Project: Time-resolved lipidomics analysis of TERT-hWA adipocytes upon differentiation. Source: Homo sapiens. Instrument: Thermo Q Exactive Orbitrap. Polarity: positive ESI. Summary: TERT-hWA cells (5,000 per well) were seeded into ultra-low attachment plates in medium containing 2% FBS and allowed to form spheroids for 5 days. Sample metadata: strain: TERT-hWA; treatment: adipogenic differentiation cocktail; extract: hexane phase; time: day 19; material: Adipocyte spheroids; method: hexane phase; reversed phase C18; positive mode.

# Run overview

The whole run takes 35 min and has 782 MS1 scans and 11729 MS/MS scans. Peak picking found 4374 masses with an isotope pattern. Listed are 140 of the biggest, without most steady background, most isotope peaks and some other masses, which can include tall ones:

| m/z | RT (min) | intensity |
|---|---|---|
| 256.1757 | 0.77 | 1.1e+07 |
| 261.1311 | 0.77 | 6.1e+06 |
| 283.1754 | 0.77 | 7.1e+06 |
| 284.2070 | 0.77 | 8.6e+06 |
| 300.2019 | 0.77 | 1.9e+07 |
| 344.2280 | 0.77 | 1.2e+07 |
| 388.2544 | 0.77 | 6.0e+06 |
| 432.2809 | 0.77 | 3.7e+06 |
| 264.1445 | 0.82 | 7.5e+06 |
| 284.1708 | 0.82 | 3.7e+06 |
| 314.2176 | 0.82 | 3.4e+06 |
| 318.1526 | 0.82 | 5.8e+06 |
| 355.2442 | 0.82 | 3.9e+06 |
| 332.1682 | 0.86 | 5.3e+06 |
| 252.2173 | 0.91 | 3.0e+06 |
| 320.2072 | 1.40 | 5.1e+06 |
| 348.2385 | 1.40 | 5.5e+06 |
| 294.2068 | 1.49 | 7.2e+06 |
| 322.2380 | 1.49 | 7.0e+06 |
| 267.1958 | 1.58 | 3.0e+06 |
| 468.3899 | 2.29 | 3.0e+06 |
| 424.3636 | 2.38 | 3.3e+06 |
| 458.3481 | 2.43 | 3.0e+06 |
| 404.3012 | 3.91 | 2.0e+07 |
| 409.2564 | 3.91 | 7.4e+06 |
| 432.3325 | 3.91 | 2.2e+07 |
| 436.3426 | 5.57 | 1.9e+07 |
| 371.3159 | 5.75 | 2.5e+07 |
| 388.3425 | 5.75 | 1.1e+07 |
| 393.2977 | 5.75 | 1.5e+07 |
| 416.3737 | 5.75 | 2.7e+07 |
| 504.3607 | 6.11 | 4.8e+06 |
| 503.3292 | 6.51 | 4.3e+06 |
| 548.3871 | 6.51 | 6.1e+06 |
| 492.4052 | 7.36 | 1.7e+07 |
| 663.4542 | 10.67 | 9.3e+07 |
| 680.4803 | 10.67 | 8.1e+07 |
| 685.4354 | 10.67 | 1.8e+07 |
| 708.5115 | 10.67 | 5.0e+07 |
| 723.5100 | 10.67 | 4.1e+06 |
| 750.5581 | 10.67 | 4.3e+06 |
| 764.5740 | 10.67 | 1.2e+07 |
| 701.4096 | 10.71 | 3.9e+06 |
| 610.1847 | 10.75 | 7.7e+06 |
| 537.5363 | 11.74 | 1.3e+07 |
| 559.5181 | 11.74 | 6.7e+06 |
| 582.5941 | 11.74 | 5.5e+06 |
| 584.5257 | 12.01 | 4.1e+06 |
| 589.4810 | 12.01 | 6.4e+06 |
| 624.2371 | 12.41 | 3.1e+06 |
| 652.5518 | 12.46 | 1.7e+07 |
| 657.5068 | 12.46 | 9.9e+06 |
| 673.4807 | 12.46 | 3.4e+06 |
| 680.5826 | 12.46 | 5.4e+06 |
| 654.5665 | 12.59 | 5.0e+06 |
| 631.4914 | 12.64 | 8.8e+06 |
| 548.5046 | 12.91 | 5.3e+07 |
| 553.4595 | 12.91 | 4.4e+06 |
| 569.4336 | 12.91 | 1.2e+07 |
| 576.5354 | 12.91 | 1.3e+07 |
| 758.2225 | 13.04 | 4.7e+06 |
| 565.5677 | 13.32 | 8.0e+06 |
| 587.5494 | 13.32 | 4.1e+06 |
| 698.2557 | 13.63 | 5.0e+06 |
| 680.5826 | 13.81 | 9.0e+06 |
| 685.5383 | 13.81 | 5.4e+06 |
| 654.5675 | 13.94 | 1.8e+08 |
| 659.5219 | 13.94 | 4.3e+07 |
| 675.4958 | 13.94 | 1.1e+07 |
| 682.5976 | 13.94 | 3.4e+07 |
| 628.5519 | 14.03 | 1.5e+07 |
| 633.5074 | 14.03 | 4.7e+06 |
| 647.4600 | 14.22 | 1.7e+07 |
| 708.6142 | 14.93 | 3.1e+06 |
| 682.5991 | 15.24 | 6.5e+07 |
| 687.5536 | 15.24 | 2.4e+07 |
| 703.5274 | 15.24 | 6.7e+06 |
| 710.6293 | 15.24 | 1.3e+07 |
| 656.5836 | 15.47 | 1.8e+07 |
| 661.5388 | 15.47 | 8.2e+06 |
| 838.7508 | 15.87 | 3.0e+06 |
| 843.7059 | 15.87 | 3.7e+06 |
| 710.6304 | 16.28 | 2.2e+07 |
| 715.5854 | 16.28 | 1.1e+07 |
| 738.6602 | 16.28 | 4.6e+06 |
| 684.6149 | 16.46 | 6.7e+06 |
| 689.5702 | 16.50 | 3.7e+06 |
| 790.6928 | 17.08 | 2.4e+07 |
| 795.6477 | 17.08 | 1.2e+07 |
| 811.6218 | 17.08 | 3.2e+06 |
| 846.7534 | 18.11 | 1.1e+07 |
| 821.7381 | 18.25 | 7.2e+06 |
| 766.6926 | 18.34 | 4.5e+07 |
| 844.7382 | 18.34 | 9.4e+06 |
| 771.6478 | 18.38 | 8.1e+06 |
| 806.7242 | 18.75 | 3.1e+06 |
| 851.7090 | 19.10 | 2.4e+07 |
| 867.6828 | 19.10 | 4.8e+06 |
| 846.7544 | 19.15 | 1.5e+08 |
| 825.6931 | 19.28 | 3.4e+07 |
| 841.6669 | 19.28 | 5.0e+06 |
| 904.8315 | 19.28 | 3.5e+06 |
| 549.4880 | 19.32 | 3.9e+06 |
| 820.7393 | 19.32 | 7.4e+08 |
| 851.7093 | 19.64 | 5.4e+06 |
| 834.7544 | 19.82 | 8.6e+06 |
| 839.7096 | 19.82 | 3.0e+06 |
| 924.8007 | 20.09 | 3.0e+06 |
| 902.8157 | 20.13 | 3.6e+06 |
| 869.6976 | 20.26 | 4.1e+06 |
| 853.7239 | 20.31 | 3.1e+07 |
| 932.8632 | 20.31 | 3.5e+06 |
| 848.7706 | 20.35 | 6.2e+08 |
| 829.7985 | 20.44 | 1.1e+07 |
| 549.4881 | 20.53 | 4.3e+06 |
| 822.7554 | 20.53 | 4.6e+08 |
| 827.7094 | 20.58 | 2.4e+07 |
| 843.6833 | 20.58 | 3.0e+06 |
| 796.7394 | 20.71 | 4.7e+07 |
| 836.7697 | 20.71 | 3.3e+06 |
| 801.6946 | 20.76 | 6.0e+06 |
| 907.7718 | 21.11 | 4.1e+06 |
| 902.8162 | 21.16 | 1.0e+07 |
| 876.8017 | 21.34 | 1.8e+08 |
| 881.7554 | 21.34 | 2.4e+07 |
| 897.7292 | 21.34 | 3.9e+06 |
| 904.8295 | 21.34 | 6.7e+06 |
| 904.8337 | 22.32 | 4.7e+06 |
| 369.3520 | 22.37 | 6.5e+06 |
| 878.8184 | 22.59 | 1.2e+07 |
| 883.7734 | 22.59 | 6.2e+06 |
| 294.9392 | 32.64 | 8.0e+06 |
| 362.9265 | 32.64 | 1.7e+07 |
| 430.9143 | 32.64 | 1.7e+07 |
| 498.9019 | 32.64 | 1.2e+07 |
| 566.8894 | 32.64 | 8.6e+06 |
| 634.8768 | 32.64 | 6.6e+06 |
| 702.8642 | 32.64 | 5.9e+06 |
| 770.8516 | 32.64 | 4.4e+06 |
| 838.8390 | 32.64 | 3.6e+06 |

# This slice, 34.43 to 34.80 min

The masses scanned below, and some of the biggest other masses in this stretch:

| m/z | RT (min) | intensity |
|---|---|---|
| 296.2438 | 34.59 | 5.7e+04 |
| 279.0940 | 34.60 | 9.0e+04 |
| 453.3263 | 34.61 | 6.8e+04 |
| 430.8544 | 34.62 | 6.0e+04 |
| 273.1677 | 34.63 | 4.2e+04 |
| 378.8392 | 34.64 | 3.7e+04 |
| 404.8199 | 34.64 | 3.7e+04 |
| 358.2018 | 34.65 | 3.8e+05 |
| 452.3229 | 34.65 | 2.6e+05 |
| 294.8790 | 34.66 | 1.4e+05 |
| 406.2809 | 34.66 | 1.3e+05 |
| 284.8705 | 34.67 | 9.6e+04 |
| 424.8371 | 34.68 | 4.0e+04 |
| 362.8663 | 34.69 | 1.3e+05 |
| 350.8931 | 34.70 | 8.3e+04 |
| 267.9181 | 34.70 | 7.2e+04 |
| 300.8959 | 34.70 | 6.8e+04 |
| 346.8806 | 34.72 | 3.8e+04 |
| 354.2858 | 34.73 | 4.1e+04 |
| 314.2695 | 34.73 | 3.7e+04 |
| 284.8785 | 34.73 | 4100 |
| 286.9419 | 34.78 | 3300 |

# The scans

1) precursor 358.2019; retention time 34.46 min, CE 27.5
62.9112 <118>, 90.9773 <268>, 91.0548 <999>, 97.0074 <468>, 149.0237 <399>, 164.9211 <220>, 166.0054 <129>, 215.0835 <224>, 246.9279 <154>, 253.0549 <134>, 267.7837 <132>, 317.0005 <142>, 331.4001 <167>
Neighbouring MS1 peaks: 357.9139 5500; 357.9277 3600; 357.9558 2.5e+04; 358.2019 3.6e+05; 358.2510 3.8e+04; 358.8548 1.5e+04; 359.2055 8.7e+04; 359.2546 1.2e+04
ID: Ion formula probably C21H28NO4+. A better scan would help confirm this. Much of the strong signal is not assigned to this ion.

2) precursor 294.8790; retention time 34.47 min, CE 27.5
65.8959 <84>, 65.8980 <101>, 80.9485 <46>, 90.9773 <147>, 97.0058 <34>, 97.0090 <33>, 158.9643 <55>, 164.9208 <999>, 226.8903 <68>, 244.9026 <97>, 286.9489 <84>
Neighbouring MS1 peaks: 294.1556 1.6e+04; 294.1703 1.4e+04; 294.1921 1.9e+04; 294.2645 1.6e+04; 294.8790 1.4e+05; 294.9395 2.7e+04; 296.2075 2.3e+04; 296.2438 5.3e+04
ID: Likely inorganic or metal-containing ion. Confidence 0.80.

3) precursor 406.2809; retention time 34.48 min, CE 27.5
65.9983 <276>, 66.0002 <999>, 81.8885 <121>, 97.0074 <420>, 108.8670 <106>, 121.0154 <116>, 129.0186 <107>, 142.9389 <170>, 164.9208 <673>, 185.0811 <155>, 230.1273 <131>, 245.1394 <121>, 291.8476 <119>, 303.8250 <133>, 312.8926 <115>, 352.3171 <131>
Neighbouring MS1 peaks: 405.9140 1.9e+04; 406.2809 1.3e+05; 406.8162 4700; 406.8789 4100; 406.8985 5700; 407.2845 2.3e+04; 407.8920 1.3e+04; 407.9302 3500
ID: Ion formula probably C20H40NO7+. This spectrum alone may not be enough to confirm it. Much of the strong signal is not assigned to this ion.

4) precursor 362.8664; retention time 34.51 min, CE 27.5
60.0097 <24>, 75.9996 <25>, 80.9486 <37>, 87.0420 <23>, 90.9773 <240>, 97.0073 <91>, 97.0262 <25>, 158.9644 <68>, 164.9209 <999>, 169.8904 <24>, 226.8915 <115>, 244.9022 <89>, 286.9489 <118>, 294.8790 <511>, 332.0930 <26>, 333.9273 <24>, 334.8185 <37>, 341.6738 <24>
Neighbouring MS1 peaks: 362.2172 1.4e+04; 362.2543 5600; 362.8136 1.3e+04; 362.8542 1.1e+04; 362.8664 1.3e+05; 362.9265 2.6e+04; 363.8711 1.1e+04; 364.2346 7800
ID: Likely inorganic or metal-containing ion. Confidence 0.80.

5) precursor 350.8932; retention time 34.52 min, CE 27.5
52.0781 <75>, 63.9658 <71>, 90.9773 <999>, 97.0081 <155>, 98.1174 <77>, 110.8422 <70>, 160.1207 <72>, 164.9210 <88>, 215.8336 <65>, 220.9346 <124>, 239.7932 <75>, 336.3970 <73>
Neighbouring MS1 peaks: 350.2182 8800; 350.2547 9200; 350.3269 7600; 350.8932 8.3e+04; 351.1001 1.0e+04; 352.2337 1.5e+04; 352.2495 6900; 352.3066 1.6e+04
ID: Likely inorganic or metal-containing ion. Confidence 0.80.

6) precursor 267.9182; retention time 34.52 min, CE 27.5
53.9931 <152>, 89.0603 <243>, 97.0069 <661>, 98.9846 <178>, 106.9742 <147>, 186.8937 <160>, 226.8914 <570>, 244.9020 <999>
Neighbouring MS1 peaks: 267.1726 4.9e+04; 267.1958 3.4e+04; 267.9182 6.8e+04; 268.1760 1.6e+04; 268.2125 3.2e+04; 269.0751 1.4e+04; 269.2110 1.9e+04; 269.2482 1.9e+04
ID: Likely inorganic or metal-containing ion. A better scan would help confirm this. Confidence 0.78. The spectrum may be mixed.

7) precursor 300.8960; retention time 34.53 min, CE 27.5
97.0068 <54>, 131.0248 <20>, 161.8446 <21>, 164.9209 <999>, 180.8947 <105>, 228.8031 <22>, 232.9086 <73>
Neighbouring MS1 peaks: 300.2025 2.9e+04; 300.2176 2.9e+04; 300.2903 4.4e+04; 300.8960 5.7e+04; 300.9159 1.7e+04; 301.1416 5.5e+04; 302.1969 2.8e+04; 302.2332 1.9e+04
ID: Likely inorganic or metal-containing ion. Confidence 0.80. The spectrum may be mixed.

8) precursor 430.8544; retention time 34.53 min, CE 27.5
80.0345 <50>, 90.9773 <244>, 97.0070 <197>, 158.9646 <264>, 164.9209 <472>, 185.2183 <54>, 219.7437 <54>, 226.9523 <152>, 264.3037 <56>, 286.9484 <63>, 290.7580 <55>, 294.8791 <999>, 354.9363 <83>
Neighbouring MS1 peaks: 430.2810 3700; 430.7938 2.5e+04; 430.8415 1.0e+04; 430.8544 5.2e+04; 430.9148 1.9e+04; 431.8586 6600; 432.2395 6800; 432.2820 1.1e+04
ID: Likely inorganic or metal-containing ion. Confidence 0.80. The spectrum may be mixed.

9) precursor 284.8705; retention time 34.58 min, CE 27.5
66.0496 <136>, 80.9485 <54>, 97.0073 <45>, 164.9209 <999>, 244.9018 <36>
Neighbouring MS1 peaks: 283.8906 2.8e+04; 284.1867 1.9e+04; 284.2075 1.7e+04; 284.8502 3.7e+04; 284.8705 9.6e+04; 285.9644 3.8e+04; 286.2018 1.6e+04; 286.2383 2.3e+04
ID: Likely inorganic or metal-containing ion. Confidence 0.80. The spectrum may be mixed.

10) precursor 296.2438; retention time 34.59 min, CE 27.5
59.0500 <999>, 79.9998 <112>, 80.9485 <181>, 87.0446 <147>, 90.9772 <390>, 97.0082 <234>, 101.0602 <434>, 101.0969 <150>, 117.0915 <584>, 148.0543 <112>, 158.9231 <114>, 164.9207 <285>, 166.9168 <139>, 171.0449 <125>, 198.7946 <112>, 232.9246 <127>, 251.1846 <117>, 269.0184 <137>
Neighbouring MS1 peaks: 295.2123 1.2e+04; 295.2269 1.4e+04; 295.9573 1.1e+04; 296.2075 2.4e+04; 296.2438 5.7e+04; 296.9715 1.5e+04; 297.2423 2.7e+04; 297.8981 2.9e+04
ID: Ion formula probably C14H34NO5+. This spectrum alone may not be enough to confirm it. Confidence 0.82. The spectrum may be mixed.
Ranked candidates for C14H30O5 [M+NH4]+: 1-[2-[2-[2-(2-ethoxyethoxy)ethoxy]ethoxy]ethoxy]butane, CCCCOCCOCCOCCOCCOCC, p=0.35 | none of these, p=0.65
Fragment ions: 59.0500 C3H7O+ | 87.0446 C4H7O2+ | 101.0602 C5H9O2+ | 101.0969 C6H13O+ | 117.0915 C6H13O2+

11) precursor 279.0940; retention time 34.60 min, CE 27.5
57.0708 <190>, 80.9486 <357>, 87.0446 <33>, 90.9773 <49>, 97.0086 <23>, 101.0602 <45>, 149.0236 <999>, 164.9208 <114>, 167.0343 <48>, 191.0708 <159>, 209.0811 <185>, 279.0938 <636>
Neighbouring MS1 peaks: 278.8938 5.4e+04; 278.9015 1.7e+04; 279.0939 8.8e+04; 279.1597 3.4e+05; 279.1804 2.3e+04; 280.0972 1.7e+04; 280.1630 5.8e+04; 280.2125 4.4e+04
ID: Ion formula probably C18H16OP+. Much of the strong signal is not assigned to this ion. The spectrum may be mixed.

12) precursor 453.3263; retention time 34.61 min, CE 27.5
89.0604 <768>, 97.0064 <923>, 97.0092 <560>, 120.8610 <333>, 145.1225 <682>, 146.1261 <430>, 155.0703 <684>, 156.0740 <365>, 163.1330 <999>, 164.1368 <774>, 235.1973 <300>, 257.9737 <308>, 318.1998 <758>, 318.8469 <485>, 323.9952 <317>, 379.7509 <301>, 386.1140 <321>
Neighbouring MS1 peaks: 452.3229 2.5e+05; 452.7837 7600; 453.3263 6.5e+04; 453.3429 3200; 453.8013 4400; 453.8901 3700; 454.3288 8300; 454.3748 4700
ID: The ion is C22H46NO8+. The selected precursor is its M+1 isotope peak.

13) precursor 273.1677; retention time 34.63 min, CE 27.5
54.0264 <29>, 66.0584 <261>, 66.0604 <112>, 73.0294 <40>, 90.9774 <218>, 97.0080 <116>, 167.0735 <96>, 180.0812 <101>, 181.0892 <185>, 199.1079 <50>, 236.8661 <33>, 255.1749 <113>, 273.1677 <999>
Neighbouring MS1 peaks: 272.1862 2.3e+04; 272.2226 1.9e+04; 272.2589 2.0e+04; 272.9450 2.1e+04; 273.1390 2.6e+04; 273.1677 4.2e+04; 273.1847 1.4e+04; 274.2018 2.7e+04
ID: The ion is C12H26NaO5+. This ion alone may not settle the call. The spectrum may be mixed.

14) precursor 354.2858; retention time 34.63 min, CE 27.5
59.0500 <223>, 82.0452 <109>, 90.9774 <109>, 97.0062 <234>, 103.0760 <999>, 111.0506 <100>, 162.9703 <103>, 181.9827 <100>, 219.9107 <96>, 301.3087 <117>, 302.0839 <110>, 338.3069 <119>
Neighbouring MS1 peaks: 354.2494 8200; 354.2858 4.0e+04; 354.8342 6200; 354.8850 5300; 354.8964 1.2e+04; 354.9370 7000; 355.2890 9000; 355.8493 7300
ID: [M+NH4]+ of C17H36O6; best candidate, uncertain: CCCCOCCOCCOCOCCOCCOCCCC. A better scan would help confirm this. Confidence 0.56.
Ranked candidates for C17H36O6 [M+NH4]+: CCCCOCCOCCOCOCCOCCOCCCC, p=0.56 | none of these, p=0.44
Fragment ions: 59.0500 C3H7O+ | 103.0760 C5H11O2+

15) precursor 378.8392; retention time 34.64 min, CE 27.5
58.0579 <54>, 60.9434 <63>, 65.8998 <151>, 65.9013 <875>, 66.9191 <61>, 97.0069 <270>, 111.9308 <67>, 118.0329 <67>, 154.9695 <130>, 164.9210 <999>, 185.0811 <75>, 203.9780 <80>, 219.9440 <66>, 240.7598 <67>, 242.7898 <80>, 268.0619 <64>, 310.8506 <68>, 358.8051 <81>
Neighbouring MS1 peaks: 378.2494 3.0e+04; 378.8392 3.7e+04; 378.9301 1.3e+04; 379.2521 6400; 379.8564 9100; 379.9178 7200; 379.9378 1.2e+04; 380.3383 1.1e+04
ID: Likely inorganic or metal-containing ion. Confidence 0.65.

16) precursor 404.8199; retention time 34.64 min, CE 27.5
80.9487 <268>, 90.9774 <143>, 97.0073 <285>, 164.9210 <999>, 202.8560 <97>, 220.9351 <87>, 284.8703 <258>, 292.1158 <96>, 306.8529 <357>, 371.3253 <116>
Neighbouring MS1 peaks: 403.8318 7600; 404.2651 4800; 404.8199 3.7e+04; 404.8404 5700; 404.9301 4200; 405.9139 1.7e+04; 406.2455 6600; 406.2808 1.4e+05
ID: Likely inorganic or metal-containing ion. Confidence 0.80.

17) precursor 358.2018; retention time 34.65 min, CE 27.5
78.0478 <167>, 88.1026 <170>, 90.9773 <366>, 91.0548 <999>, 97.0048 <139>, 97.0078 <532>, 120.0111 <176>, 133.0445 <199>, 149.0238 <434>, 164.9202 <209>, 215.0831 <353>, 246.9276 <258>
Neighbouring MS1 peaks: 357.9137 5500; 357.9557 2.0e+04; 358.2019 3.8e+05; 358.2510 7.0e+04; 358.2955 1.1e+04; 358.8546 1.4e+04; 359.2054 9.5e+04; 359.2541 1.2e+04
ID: Ion formula probably C21H28NO4+. Much of the strong signal is not assigned to this ion.

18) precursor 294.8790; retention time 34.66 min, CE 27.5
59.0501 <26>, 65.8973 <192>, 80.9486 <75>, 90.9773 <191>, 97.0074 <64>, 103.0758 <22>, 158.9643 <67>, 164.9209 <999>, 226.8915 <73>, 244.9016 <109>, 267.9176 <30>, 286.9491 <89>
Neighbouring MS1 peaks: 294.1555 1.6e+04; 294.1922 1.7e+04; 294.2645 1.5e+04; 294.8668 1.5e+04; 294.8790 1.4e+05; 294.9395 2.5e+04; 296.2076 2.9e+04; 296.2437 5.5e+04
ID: Likely inorganic or metal-containing ion. Confidence 0.80.

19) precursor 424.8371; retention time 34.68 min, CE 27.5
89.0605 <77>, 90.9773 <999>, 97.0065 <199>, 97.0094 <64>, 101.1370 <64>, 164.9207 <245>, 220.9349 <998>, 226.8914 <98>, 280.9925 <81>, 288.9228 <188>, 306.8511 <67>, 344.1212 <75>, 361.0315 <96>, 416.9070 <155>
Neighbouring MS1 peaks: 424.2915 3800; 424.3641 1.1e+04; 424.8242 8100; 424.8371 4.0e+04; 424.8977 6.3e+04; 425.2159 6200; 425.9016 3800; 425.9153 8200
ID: Likely inorganic or metal-containing ion. Confidence 0.80. The spectrum may be mixed.

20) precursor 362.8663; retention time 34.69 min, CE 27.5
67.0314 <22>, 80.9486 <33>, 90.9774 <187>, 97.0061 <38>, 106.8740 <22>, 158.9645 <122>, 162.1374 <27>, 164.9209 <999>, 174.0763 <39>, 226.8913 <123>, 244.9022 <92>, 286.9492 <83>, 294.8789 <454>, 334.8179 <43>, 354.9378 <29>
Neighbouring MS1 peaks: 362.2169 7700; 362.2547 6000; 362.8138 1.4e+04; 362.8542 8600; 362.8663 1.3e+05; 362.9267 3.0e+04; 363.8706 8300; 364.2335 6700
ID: Likely inorganic or metal-containing ion. Confidence 0.80.

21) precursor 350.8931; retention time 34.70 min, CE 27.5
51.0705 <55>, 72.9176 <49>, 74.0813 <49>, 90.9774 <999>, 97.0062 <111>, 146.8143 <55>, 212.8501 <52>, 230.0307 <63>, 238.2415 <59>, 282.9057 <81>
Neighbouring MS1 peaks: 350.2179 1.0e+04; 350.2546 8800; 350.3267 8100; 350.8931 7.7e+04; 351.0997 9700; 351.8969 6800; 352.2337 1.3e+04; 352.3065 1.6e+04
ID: Likely inorganic or metal-containing ion. Confidence 0.65.

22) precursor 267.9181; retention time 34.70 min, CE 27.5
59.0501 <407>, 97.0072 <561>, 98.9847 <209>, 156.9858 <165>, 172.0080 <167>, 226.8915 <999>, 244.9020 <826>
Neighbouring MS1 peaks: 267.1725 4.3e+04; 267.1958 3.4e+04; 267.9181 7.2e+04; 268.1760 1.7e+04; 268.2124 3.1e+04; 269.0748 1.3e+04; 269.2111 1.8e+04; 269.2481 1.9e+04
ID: Likely inorganic or metal-containing ion. A better scan would help confirm this. Confidence 0.78. The spectrum may be mixed.

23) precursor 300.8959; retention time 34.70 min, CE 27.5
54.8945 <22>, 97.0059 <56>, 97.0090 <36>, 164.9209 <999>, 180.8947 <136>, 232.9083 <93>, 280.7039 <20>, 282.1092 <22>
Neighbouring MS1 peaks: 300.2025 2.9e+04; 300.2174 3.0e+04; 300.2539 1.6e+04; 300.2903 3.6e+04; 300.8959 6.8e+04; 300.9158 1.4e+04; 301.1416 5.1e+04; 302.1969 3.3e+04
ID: Likely inorganic or metal-containing ion. Confidence 0.80. The spectrum may be mixed.

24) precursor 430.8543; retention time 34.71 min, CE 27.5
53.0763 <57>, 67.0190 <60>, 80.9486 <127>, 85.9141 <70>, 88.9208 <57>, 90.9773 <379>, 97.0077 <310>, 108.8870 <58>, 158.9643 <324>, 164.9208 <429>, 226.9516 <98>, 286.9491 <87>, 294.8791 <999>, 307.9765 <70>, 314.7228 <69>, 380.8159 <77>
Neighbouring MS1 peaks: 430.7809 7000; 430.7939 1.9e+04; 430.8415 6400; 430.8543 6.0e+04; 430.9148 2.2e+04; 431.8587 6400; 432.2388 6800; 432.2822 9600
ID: Likely inorganic or metal-containing ion. Confidence 0.80.

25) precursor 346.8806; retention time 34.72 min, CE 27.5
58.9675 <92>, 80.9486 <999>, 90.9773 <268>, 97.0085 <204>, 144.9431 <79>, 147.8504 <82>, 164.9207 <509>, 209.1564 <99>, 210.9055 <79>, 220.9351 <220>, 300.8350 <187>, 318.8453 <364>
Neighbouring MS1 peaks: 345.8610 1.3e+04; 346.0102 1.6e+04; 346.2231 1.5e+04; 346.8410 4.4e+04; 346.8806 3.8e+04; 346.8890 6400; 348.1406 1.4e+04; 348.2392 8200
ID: Likely inorganic or metal-containing ion. Confidence 0.80. The spectrum may be mixed.

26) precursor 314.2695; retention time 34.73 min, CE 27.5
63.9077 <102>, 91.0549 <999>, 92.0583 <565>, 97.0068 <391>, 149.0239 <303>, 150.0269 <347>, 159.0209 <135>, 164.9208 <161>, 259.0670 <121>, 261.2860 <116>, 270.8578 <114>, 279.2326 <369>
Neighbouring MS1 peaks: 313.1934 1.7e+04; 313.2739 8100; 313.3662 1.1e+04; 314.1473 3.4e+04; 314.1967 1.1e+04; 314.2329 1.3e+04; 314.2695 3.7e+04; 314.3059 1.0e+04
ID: A weak lead: FA 18:2;O, C18H32O3, [M+NH4]+. Much of the strong signal is not assigned to this ion. The spectrum may be mixed.

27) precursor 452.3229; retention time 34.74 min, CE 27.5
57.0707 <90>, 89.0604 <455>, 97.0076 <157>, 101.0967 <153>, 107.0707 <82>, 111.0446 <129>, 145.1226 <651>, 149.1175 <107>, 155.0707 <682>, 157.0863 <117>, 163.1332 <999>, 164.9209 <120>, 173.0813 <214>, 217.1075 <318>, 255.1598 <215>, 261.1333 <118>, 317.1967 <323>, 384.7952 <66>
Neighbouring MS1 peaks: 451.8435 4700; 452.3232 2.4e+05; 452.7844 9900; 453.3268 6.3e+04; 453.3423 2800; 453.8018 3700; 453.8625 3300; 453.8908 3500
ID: [M+NH4]+ of C22H42O8; best candidate, uncertain: Bis[2-(2-butoxyethoxy)ethyl] hexandioate, CCCCOCCOCCOC(=O)CCCCC(=O)OCCOCCOCCCC. Confidence 0.69.
Ranked candidates for C22H42O8 [M+NH4]+: Bis[2-(2-butoxyethoxy)ethyl] hexandioate, CCCCOCCOCCOC(=O)CCCCC(=O)OCCOCCOCCCC, p=0.69 | none of these, p=0.31
Fragment ions: 57.0707 C4H9+ | 89.0604 C4H9O2+ | 101.0967 C6H13O+ | 107.0707 C4H11O3+ | 111.0446 C6H7O2+ | 145.1226 C8H17O2+ | 149.1175 C7H17O3+ | 155.0707 C8H11O3+ | 157.0863 C8H13O3+ | 163.1332 C8H19O3+ | 173.0813 C8H13O4+ | 217.1075 C10H17O5+

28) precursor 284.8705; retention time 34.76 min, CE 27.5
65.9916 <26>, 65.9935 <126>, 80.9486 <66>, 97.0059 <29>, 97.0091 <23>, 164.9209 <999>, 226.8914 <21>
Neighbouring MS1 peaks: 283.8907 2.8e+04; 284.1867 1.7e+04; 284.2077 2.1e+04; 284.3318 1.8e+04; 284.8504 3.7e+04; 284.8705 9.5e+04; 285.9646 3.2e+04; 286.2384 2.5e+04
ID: Likely inorganic or metal-containing ion. Confidence 0.80. The spectrum may be mixed.

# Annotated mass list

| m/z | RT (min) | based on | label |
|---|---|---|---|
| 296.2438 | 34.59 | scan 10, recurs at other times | tentatively C14H34NO5+ (the spectrum may be mixed) (perhaps background, or a peak's tail) |
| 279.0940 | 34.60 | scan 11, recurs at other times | tentatively C18H16OP+ (the spectrum may be mixed) (perhaps background, or a peak's tail) |
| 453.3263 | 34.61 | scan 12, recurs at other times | perhaps an isotope peak of C22H46NO8+ (perhaps background, or a peak's tail) |
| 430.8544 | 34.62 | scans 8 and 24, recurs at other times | probably an inorganic or metal-containing ion (perhaps background, or a peak's tail) |
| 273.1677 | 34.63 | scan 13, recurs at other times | probably C12H26NaO5+ (the spectrum may be mixed) (perhaps background, or a peak's tail) |
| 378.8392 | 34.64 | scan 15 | probably an inorganic or metal-containing ion |
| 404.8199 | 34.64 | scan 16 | probably an inorganic or metal-containing ion |
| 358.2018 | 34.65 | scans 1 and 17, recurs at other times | tentatively C21H28NO4+ (the spectrum may be mixed) (perhaps background, or a peak's tail) |
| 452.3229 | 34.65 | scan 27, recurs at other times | tentatively Bis[2-(2-butoxyethoxy)ethyl] hexandioate, C22H42O8 [M+NH4]+, usually a lab contaminant (perhaps background, or a peak's tail) |
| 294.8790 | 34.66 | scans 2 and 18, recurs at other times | probably an inorganic or metal-containing ion (perhaps background, or a peak's tail) |
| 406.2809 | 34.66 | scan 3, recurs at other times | tentatively C20H40NO7+ (the spectrum may be mixed) (perhaps background, or a peak's tail) |
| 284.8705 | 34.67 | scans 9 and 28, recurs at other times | probably an inorganic or metal-containing ion (perhaps background, or a peak's tail) |
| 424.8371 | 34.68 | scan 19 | probably an inorganic or metal-containing ion |
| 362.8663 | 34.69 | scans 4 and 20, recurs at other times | probably an inorganic or metal-containing ion (perhaps background, or a peak's tail) |
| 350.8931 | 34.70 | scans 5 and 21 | probably an inorganic or metal-containing ion |
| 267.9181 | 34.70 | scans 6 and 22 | probably an inorganic or metal-containing ion |
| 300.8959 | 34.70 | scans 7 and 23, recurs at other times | probably an inorganic or metal-containing ion (perhaps background, or a peak's tail) |
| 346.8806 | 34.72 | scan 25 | probably an inorganic or metal-containing ion |
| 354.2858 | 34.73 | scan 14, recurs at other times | tentatively CCCCOCCOCCOCOCCOCCOCCCC, C17H36O6 [M+NH4]+, usually a lab contaminant (perhaps background, or a peak's tail) |
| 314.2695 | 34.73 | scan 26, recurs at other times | tentatively FA 18:2;O, C18H32O3 [M+NH4]+ (the spectrum may be mixed) (perhaps background, or a peak's tail) |
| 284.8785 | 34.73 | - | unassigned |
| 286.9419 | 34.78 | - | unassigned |